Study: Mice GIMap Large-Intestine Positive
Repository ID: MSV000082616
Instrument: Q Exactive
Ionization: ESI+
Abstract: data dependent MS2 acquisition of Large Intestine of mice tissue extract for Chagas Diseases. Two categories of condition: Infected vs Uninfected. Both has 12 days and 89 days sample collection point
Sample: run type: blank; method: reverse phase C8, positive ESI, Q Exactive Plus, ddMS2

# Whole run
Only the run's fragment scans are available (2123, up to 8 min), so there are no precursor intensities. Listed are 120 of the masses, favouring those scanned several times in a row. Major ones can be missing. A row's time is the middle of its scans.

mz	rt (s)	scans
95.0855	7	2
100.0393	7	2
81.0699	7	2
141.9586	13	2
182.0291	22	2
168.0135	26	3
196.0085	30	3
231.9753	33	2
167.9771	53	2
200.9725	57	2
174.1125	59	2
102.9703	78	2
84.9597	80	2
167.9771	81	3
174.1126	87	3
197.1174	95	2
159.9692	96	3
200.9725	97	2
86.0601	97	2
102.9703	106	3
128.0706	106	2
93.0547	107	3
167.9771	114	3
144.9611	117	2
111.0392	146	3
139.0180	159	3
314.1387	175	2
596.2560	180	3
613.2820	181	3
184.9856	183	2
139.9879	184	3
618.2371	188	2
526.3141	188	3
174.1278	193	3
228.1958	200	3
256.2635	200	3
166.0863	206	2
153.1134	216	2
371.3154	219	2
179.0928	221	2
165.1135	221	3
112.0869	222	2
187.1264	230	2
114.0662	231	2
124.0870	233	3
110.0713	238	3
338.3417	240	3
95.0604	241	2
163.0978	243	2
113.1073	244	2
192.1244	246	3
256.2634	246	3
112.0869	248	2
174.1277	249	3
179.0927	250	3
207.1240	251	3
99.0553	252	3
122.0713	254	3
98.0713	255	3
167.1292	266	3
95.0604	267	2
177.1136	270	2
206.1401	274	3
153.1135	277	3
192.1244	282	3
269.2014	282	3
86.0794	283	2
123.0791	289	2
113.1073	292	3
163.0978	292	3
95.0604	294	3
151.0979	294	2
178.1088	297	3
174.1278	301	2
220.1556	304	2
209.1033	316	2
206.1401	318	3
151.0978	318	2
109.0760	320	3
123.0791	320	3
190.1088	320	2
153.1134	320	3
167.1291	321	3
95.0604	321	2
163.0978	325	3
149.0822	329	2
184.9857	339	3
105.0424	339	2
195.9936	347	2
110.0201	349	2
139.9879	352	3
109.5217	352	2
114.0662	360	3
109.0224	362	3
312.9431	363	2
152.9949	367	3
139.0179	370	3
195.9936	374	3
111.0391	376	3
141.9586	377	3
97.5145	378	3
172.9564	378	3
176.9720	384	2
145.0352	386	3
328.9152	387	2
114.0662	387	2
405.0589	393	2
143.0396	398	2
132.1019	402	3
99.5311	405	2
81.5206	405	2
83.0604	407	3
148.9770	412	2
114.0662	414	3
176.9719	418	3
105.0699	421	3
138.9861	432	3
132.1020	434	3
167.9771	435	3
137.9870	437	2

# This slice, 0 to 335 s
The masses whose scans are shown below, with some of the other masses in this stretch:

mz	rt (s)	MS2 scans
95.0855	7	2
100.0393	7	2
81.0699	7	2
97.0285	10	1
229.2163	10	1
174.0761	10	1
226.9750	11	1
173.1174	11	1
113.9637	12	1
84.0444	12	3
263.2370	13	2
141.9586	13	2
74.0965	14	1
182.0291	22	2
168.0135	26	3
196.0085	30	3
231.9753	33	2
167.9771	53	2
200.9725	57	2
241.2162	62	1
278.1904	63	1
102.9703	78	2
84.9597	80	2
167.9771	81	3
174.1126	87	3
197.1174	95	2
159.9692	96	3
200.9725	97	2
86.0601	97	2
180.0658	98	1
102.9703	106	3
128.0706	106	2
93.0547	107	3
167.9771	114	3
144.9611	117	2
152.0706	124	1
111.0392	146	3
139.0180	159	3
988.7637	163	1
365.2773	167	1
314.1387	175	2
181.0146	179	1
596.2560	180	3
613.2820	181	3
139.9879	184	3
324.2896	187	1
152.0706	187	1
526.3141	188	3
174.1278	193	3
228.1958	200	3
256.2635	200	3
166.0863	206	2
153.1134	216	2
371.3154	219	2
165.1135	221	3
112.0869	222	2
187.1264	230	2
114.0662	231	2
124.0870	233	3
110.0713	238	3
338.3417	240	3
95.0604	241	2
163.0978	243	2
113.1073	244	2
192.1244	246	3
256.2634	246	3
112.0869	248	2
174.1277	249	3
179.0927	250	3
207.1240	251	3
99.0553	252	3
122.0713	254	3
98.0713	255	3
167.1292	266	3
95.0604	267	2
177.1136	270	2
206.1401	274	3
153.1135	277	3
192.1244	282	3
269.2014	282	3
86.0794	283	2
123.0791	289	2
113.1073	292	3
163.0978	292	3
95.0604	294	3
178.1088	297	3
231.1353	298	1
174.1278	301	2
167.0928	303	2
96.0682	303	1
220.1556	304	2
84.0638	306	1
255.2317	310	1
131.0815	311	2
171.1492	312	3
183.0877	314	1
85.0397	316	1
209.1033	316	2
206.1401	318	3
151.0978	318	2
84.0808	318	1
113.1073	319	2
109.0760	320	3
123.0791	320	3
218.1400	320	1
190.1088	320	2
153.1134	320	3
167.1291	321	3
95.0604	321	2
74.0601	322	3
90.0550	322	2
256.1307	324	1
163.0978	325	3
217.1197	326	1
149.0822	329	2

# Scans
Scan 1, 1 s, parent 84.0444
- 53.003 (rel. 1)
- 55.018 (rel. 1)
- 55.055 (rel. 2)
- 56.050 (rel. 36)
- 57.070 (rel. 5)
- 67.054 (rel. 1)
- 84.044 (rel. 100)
Likely formula C4H5NO ([M+H]+, ion C4H6NO+).
Annotated peaks: 56.050 C3H6N+; 84.044 C4H6NO+ (precursor)

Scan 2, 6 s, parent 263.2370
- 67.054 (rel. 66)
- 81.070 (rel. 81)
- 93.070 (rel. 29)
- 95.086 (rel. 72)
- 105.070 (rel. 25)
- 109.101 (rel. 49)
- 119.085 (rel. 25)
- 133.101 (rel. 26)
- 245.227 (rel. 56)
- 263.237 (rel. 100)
Ion formula C18H31O+; adduct and structure open. Class: Fatty Acyls.
Annotated peaks: 67.054 C5H7+; 81.070 C6H9+; 93.070 C7H9+; 95.086 C7H11+; 105.070 C8H9+; 109.101 C8H13+; 119.085 C9H11+; 133.101 C10H13+; 245.227 C18H29+; 263.237 C18H31O+ (precursor)

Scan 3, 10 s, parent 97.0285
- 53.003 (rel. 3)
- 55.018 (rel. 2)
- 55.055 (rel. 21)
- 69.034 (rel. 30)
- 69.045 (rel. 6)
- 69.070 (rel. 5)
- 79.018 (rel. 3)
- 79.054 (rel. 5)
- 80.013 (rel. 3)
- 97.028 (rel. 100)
Likely formula C5H4O2 ([M+H]+, ion C5H5O2+).

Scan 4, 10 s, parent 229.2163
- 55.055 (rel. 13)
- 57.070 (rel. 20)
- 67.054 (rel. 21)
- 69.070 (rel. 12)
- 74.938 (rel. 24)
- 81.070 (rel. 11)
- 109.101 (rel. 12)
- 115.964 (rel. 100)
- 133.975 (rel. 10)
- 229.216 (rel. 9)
Ion formula C14H29O2+; adduct and structure open. Much of the strong signal is not assigned to this ion.

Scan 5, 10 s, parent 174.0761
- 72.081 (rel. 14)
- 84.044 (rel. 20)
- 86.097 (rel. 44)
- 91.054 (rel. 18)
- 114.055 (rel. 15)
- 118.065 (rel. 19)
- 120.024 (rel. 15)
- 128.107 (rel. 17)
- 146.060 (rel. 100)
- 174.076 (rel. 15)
Ion formula C7H12NO4+; adduct and structure open.

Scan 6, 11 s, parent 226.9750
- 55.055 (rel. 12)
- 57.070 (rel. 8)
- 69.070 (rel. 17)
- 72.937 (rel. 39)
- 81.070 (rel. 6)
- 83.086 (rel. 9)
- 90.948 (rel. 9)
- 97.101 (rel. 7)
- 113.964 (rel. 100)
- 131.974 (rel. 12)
Likely iron adduct ion: FeC6H7N2O4+.

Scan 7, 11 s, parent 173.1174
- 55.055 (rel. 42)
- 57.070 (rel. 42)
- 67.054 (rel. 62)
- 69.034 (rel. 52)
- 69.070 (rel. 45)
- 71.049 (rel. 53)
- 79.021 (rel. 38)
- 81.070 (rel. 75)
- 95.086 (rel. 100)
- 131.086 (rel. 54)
Small ions: 95.086 C7H11+, 81.070 C6H9+, 71.049 C4H7O+, 69.070 C5H9+, 69.034 C4H5O+, 67.054 C5H7+, 57.070 C4H9+, 55.055 C4H7+.

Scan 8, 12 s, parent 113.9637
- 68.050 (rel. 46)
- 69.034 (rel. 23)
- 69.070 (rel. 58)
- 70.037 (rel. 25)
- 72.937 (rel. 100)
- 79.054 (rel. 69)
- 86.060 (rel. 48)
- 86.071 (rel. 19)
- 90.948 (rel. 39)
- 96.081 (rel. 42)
Likely iron adduct ion: FeC2H4NO+.

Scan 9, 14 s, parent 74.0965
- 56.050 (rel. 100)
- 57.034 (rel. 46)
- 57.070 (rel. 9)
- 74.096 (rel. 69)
Best ion formula, uncertain: C4H12N+.

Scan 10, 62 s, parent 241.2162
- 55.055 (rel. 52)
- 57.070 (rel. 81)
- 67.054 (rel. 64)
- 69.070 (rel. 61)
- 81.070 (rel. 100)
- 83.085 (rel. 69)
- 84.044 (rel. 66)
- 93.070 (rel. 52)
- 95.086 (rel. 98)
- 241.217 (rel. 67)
Ion formula C15H29O2+; adduct and structure open.
Annotated peaks: 55.055 C4H7+; 57.070 C4H9+; 67.054 C5H7+; 69.070 C5H9+; 81.070 C6H9+; 83.085 C6H11+; 93.070 C7H9+; 95.086 C7H11+; 241.217 C15H29O2+ (precursor)

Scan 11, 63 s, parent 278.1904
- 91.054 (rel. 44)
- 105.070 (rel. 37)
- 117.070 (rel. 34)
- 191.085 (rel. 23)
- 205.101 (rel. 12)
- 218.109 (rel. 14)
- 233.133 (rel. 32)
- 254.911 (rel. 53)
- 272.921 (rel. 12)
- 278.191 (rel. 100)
Ion formula C20H24N+; adduct and structure open. Class: Dibenzocycloheptenes.
Annotated peaks: 91.054 C7H7+; 105.070 C8H9+; 117.070 C9H9+; 191.085 C15H11+; 205.101 C16H13+; 218.109 C17H14+•; 233.133 C18H17+; 278.191 C20H24N+ (precursor)

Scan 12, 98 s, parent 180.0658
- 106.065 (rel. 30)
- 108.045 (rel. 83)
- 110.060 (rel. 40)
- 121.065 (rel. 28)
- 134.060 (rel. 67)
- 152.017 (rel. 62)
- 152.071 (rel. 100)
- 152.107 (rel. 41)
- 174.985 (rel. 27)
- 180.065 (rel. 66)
Ion formula C9H10NO3+; adduct and structure open.
Annotated peaks: 106.065 C7H8N+; 108.045 C6H6NO+; 110.060 C6H8NO+; 121.065 C8H9O+; 134.060 C8H8NO+; 152.071 C8H10NO2+; 180.065 C9H10NO3+ (precursor)
Possible structures (probability): alapyridaine, CC(C(=O)[O-])[n+]1cc(O)ccc1CO as [M+H-H2O]+: 4%; 2-[2-formyl-5-(hydroxymethyl)pyrrol-1-yl]propanoic acid, CC(C(=O)O)n1c(C=O)ccc1CO as [M+H-H2O]+ (in silico): 4%; CC1C(=O)OCc2ccc(C=O)n21 as [M+H]+: 3%; none of these: 89%

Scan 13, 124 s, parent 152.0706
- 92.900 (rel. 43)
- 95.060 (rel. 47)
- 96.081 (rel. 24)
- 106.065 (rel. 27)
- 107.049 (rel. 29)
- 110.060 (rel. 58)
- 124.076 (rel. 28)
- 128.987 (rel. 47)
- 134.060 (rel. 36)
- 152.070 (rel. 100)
Ion formula C8H10NO2+; adduct and structure open.
Annotated peaks: 96.081 C6H10N+; 106.065 C7H8N+; 107.049 C7H7O+; 110.060 C6H8NO+; 124.076 C7H10NO+; 134.060 C8H8NO+; 152.070 C8H10NO2+ (precursor)

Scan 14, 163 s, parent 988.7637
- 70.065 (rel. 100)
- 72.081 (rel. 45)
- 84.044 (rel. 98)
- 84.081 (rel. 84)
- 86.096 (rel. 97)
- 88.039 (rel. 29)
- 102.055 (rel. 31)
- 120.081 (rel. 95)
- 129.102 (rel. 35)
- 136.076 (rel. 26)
Small ions: 136.076 C8H10NO+, 129.102 C6H13N2O+, 120.081 C8H10N+, 102.055 C4H8NO2+, 88.039 C3H6NO2+, 86.096 C5H12N+, 84.081 C5H10N+, 84.044 C4H6NO+, 72.081 C4H10N+, 70.065 C4H8N+. Possible markers: 136.076 (tyrosine immonium), 120.081 (phenylalanine immonium), 86.096 (leucine or isoleucine immonium).

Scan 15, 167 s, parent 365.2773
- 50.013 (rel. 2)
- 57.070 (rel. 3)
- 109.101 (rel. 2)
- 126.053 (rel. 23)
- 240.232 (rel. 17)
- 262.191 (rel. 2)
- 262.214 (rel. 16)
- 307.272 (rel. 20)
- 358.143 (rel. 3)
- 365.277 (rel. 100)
[M+Na]+ of C19H38N2O3: Lauramidopropyl betaine, CCCCCCCCCCCC(=O)NCCC[N+](C)(C)CC(=O)[O-], or an isomer much like it. Class: Carboxylic acids and derivatives.
Annotated peaks: 57.070 C4H9+; 109.101 C8H13+; 126.053 C4H9NNaO2+; 240.232 C15H30NO+; 262.214 C15H29NNaO+; 307.272 C17H36N2NaO+; 365.277 C19H38N2NaO3+ (precursor)

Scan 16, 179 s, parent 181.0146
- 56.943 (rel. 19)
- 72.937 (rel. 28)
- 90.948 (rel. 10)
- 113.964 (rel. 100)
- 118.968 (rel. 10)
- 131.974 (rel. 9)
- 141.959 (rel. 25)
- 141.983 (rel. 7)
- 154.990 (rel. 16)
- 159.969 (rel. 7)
Likely inorganic or metal-containing ion.

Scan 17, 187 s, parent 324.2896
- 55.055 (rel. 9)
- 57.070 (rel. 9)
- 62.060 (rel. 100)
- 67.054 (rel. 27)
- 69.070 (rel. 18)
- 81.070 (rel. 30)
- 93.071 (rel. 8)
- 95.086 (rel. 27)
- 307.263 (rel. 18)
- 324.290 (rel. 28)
N-acylethanolamine; NAE 18:2; C20H37NO2; [M+H]+.
Annotated peaks: 55.055 C4H7+; 57.070 C4H9+; 62.060 C2H8NO+; 67.054 C5H7+; 69.070 C5H9+; 81.070 C6H9+; 93.071 C7H9+; 95.086 C7H11+; 307.263 C20H35O2+; 324.290 C20H38NO2+ (precursor)

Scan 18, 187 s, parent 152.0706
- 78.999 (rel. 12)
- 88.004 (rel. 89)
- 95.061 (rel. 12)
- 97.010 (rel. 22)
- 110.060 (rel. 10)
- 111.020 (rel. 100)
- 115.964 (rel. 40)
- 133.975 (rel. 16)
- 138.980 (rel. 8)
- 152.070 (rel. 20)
Ion formula C8H10NO2+; adduct and structure open. Much of the strong signal is not assigned to this ion.

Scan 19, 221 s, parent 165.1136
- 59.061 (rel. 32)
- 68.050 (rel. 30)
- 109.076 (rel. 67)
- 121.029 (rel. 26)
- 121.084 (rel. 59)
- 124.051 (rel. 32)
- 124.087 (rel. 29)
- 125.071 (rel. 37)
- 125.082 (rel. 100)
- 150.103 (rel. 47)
Best ion formula, uncertain: C8H13N4+.
Annotated peaks: 59.061 C2H7N2+; 68.050 C4H6N+; 109.076 C6H9N2+; 124.087 C6H10N3+; 125.082 C5H9N4+
Possible structures for C8H12N4 [M+H]+ (probability): Azobisisobutyronitrile, CC(C)(C#N)N=NC(C)(C)C#N: 11%; none of these: 89%

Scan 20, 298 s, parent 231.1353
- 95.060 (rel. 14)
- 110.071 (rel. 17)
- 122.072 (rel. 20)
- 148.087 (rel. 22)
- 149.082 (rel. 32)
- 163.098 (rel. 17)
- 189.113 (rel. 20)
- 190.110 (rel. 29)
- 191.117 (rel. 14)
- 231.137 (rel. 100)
Small ions: 163.098 C8H11N4+, 149.082 C7H9N4+, 148.087 C8H10N3+, 122.072 C6H8N3+, 110.071 C5H8N3+, 95.060 C5H7N2+. Possible markers: 110.071 (histidine immonium).

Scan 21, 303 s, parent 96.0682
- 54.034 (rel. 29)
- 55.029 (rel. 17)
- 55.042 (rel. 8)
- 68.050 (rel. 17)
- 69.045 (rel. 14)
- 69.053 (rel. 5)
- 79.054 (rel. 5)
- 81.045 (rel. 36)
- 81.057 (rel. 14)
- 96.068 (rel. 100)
Small ions: 81.045 C4H5N2+, 69.045 C3H5N2+, 68.050 C4H6N+, 55.029 C2H3N2+, 54.034 C3H4N+.

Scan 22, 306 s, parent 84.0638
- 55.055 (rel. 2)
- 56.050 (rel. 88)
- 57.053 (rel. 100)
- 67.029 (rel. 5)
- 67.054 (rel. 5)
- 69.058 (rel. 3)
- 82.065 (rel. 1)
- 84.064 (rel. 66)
Neutral losses: HCN to 57.053.

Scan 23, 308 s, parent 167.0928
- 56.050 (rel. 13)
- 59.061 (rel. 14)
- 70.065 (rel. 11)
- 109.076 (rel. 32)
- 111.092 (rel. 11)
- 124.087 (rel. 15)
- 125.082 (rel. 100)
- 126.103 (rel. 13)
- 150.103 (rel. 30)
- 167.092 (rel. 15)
Likely formula C7H10N4O ([M+H]+, ion C7H11N4O+). Class: Organonitrogen compounds.
Annotated peaks: 56.050 C3H6N+; 59.061 C2H7N2+; 70.065 C4H8N+; 109.076 C6H9N2+; 111.092 C6H11N2+; 124.087 C6H10N3+; 125.082 C5H9N4+; 167.092 C7H11N4O+ (precursor)
Possible structures for C7H10N4O [M+H]+ (probability): CC(=O)Nc1nc(C)nc(C)n1 (in silico): 9%; CC(=O)Nc1nnc(C)c(C)n1 (in silico): 5%; N-(4-amino-2-methylpyrimidin-5-yl)acetamide, CC(=O)Nc1cnc(C)nc1N: 4%; none of these: 82%

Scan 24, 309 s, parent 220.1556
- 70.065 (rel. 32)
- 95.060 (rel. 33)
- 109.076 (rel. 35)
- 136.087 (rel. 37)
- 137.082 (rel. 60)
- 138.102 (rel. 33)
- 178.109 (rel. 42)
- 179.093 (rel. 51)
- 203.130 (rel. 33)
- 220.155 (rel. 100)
Best ion formula, uncertain: C11H18N5+.
Annotated peaks: 70.065 C4H8N+; 95.060 C5H7N2+; 109.076 C6H9N2+; 136.087 C7H10N3+; 137.082 C6H9N4+; 138.102 C7H12N3+; 178.109 C8H12N5+; 203.130 C11H15N4+; 220.155 C11H18N5+ (precursor)

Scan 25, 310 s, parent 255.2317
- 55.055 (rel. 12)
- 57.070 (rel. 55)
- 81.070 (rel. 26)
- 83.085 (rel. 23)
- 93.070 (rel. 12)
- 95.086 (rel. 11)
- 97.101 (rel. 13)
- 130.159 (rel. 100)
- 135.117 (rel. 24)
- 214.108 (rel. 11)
Ion formula C16H31O2+; adduct and structure open. A better scan would help confirm this.
Annotated peaks: 55.055 C4H7+; 57.070 C4H9+; 81.070 C6H9+; 83.085 C6H11+; 93.070 C7H9+; 95.086 C7H11+; 97.101 C7H13+; 135.117 C10H15+

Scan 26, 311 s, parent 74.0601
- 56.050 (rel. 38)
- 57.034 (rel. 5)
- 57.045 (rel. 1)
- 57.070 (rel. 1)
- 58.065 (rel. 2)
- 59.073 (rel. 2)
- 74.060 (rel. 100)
Tentatively Aminoacetone, CC(=O)CN (C3H7NO, [M+H]+).
Annotated peaks: 56.050 C3H6N+; 57.034 C3H5O+; 74.060 C3H8NO+ (precursor)
Possible structures for C3H7NO [M+H]+ (probability): Aminoacetone, CC(=O)CN: 52%; none of these: 48%

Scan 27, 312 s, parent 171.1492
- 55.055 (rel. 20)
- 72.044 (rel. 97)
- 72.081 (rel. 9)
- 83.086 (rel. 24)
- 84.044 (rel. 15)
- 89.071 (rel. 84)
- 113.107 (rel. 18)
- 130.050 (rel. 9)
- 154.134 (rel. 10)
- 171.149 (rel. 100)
Likely formula C9H18N2O ([M+H]+, ion C9H19N2O+).
Annotated peaks: 55.055 C4H7+; 72.044 C3H6NO+; 72.081 C4H10N+; 83.086 C6H11+; 84.044 C4H6NO+; 89.071 C3H9N2O+; 113.107 C6H13N2+; 171.149 C9H19N2O+ (precursor)
Possible structures for C9H18N2O [M+H]+ (probability): 3-Cyclohexyl-1,1-dimethylurea, CN(C)C(=O)NC1CCCCC1: 27%; none of these: 73%

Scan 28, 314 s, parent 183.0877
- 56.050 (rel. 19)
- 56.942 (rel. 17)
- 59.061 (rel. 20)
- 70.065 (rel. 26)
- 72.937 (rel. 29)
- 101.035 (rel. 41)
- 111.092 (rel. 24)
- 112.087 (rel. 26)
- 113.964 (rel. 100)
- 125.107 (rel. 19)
Best ion formula, uncertain: C7H11N4O2+. This spectrum alone may not be enough to confirm it.
Annotated peaks: 56.050 C3H6N+; 59.061 C2H7N2+; 70.065 C4H8N+; 101.035 C3H5N2O2+; 111.092 C6H11N2+; 112.087 C5H10N3+

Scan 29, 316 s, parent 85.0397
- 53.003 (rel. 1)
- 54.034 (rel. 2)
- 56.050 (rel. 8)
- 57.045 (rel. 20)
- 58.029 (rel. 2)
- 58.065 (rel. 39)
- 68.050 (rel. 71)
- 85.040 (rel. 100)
Likely formula C3H4N2O ([M+H]+, ion C3H5N2O+).

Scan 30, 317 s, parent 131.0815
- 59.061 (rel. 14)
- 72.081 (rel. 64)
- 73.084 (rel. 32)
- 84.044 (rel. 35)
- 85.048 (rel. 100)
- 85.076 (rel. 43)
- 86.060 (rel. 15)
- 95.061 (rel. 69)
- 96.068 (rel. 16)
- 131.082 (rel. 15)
Likely formula C5H10N2O2 ([M+H]+, ion C5H11N2O2+).
Annotated peaks: 59.061 C2H7N2+; 72.081 C4H10N+; 84.044 C4H6NO+; 85.076 C4H9N2+; 86.060 C4H8NO+; 95.061 C5H7N2+; 131.082 C5H11N2O2+ (precursor)

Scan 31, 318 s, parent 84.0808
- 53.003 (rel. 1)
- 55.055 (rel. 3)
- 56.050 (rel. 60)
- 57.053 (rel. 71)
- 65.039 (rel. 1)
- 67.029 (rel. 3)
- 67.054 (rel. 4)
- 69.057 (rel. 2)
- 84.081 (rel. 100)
Likely formula C5H9N ([M+H]+, ion C5H10N+).

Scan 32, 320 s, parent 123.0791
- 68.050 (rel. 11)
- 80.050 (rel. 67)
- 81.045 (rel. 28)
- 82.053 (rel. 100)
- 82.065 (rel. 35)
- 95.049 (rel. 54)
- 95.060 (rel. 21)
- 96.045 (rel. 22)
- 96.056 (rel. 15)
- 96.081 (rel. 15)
Small ions: 96.056 C4H6N3+, 95.060 C5H7N2+, 95.049 C6H7O+, 82.065 C5H8N+, 81.045 C4H5N2+, 80.050 C5H6N+, 68.050 C4H6N+.

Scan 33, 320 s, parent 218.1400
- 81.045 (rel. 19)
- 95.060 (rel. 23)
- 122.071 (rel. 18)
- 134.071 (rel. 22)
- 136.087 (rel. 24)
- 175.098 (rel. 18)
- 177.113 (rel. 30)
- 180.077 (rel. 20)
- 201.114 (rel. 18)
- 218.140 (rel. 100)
Ion formula C11H16N5+; adduct and structure open. A better scan would help confirm this.
Annotated peaks: 81.045 C4H5N2+; 95.060 C5H7N2+; 122.071 C6H8N3+; 134.071 C7H8N3+; 136.087 C7H10N3+; 175.098 C9H11N4+; 201.114 C11H13N4+; 218.140 C11H16N5+ (precursor)

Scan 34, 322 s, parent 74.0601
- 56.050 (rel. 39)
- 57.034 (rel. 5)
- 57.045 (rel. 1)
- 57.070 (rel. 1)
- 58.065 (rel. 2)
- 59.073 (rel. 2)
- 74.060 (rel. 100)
Tentatively Aminoacetone, CC(=O)CN (C3H7NO, [M+H]+).
Annotated peaks: 56.050 C3H6N+; 57.034 C3H5O+; 74.060 C3H8NO+ (precursor)
Possible structures for C3H7NO [M+H]+ (probability): Aminoacetone, CC(=O)CN: 52%; none of these: 48%

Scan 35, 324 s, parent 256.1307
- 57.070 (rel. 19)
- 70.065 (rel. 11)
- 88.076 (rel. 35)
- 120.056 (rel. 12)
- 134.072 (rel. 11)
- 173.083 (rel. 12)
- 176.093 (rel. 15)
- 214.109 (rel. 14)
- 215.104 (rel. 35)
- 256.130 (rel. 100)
Ion formula C12H14N7+; adduct and structure open. This ion alone may not settle the call.
Annotated peaks: 57.070 C4H9+; 70.065 C4H8N+; 120.056 C6H6N3+; 134.072 C7H8N3+; 173.083 C9H9N4+; 176.093 C8H10N5+; 214.109 C11H12N5+; 215.104 C10H11N6+; 256.130 C12H14N7+ (precursor)

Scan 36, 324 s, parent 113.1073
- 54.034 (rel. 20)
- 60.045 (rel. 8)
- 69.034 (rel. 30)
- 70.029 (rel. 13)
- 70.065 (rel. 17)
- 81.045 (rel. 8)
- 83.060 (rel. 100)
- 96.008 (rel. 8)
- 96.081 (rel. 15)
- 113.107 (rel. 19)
Likely formula C6H12N2 ([M+H]+, ion C6H13N2+).
Annotated peaks: 54.034 C3H4N+; 70.065 C4H8N+; 83.060 C4H7N2+; 96.081 C6H10N+; 113.107 C6H13N2+ (precursor)

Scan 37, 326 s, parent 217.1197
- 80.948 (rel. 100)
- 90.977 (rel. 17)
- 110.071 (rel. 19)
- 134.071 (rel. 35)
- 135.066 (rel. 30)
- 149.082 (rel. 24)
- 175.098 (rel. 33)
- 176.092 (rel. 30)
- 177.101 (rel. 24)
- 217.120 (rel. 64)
Ion formula C10H13N6+; adduct and structure open. A better scan would help confirm this.
Annotated peaks: 110.071 C5H8N3+; 134.071 C7H8N3+; 135.066 C6H7N4+; 149.082 C7H9N4+; 175.098 C9H11N4+; 176.092 C8H10N5+; 177.101 C8H11N5+•; 217.120 C10H13N6+ (precursor)

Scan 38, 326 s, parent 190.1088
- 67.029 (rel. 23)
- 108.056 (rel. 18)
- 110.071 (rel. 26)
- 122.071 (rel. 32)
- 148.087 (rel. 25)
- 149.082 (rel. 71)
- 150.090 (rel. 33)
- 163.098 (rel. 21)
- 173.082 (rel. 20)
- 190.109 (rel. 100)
Ion formula C9H12N5+; adduct and structure open. A better scan would help confirm this.
Annotated peaks: 67.029 C3H3N2+; 108.056 C5H6N3+; 110.071 C5H8N3+; 122.071 C6H8N3+; 148.087 C8H10N3+; 149.082 C7H9N4+; 150.090 C7H10N4+•; 163.098 C8H11N4+; 173.082 C9H9N4+; 190.109 C9H12N5+ (precursor)

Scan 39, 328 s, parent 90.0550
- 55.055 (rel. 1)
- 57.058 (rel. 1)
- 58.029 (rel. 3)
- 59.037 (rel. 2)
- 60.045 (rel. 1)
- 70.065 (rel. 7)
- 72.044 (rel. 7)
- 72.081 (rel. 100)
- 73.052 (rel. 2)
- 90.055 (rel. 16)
Ion formula C3H8NO2+; adduct and structure open. Much of the strong signal is not assigned to this ion.

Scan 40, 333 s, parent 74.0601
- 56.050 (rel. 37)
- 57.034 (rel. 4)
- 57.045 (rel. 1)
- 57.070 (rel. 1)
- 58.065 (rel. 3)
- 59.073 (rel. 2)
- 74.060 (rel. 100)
Tentatively Aminoacetone, CC(=O)CN (C3H7NO, [M+H]+).
Annotated peaks: 56.050 C3H6N+; 57.034 C3H5O+; 74.060 C3H8NO+ (precursor)
Possible structures for C3H7NO [M+H]+ (probability): Aminoacetone, CC(=O)CN: 51%; none of these: 49%

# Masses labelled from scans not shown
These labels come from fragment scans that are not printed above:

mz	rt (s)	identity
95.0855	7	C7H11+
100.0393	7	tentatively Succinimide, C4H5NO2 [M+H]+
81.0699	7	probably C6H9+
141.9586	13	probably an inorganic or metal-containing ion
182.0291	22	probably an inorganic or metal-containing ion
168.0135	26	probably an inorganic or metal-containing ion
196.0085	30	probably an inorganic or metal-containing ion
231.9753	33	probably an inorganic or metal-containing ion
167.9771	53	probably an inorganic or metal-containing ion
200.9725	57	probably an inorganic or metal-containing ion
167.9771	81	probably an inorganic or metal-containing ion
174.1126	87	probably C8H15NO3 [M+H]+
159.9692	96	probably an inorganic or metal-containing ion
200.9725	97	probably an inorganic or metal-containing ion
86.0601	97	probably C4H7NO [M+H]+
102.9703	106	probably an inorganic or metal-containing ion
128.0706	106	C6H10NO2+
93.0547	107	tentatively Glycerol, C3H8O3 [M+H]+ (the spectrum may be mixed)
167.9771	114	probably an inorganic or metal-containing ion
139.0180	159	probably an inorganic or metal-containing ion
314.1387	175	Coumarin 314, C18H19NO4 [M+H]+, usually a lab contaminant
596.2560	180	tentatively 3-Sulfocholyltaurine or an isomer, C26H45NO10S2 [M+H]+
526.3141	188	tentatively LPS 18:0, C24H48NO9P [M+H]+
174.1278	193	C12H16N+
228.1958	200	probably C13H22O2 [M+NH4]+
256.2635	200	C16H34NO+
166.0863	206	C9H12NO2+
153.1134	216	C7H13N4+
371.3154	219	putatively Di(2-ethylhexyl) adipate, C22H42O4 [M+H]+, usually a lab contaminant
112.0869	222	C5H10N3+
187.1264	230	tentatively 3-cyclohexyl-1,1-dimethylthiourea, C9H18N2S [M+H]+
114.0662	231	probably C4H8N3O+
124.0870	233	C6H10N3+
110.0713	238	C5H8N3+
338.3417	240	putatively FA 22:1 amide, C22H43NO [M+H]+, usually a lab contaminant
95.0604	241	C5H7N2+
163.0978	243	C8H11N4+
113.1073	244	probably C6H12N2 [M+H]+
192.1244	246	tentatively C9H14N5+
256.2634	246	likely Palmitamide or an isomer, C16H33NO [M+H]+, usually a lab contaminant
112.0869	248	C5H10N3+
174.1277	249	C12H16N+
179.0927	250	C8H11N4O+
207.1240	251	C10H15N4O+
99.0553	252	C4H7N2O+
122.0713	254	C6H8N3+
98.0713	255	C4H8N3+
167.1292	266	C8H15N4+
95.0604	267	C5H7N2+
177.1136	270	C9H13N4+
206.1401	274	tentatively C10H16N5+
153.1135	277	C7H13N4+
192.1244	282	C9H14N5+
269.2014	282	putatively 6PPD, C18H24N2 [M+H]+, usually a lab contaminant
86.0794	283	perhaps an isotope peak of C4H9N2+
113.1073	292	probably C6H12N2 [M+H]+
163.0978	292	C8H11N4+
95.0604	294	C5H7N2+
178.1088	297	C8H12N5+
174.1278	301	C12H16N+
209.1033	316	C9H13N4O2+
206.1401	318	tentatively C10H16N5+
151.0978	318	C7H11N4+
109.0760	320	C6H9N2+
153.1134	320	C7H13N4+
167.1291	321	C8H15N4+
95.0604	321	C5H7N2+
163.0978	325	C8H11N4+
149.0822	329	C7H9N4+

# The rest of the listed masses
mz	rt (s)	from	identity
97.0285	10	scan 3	probably C5H4O2 [M+H]+
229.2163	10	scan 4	probably C14H29O2+ (the spectrum may be mixed)
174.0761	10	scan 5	probably C7H12NO4+
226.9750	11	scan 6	probably an iron adduct ion
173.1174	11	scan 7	unknown
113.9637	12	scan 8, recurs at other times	probably an iron adduct ion (perhaps background, or a peak's tail)
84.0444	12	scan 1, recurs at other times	probably C4H5NO [M+H]+ (perhaps background, or a peak's tail)
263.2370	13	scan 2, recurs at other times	C18H31O+ (perhaps background, or a peak's tail)
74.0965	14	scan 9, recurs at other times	tentatively C4H12N+ (perhaps background, or a peak's tail)
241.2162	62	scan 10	C15H29O2+
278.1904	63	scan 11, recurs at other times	C20H24N+ (perhaps background, or a peak's tail)
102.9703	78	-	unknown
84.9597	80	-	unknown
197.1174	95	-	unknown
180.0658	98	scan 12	C9H10NO3+
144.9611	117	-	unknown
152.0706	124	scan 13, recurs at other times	C8H10NO2+ (perhaps background, or a peak's tail)
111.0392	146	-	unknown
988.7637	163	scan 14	unknown
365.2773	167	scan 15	Lauramidopropyl betaine or an isomer, C19H38N2O3 [M+Na]+, usually a lab contaminant
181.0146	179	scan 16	probably an inorganic or metal-containing ion
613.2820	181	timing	probably [M+NH4]+ of the molecule that gives 596.2560 (tentatively 3-Sulfocholyltaurine or an isomer)
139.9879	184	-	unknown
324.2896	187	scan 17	NAE 18:2, C20H37NO2 [M+H]+
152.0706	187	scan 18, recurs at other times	probably C8H10NO2+ (the spectrum may be mixed) (perhaps background, or a peak's tail)
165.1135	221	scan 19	tentatively C8H13N4+
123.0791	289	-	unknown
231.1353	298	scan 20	unknown
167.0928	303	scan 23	probably C7H10N4O [M+H]+
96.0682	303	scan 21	unknown
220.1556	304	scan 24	tentatively C11H18N5+
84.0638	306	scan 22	unknown
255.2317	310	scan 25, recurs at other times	probably C16H31O2+ (perhaps background, or a peak's tail)
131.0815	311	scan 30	probably C5H10N2O2 [M+H]+
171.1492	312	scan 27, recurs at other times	probably C9H18N2O [M+H]+ (perhaps background, or a peak's tail)
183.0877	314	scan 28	tentatively C7H11N4O2+
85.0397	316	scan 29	probably C3H4N2O [M+H]+
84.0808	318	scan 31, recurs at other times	probably C5H9N [M+H]+ (perhaps background, or a peak's tail)
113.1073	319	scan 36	probably C6H12N2 [M+H]+
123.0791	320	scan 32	unknown
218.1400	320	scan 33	probably C11H16N5+
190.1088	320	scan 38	probably C9H12N5+
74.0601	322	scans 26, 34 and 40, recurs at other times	tentatively Aminoacetone, C3H7NO [M+H]+ (perhaps background, or a peak's tail)
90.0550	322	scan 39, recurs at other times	probably C3H8NO2+ (the spectrum may be mixed) (perhaps background, or a peak's tail)
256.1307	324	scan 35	probably C12H14N7+
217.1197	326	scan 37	probably C10H13N6+

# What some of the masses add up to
- At 180 s, 2 masses probably come from one molecule, tentatively 3-Sulfocholyltaurine or an isomer (C26H45NO10S2): 596.2560 [M+H]+ and 613.2820 [M+NH4]+.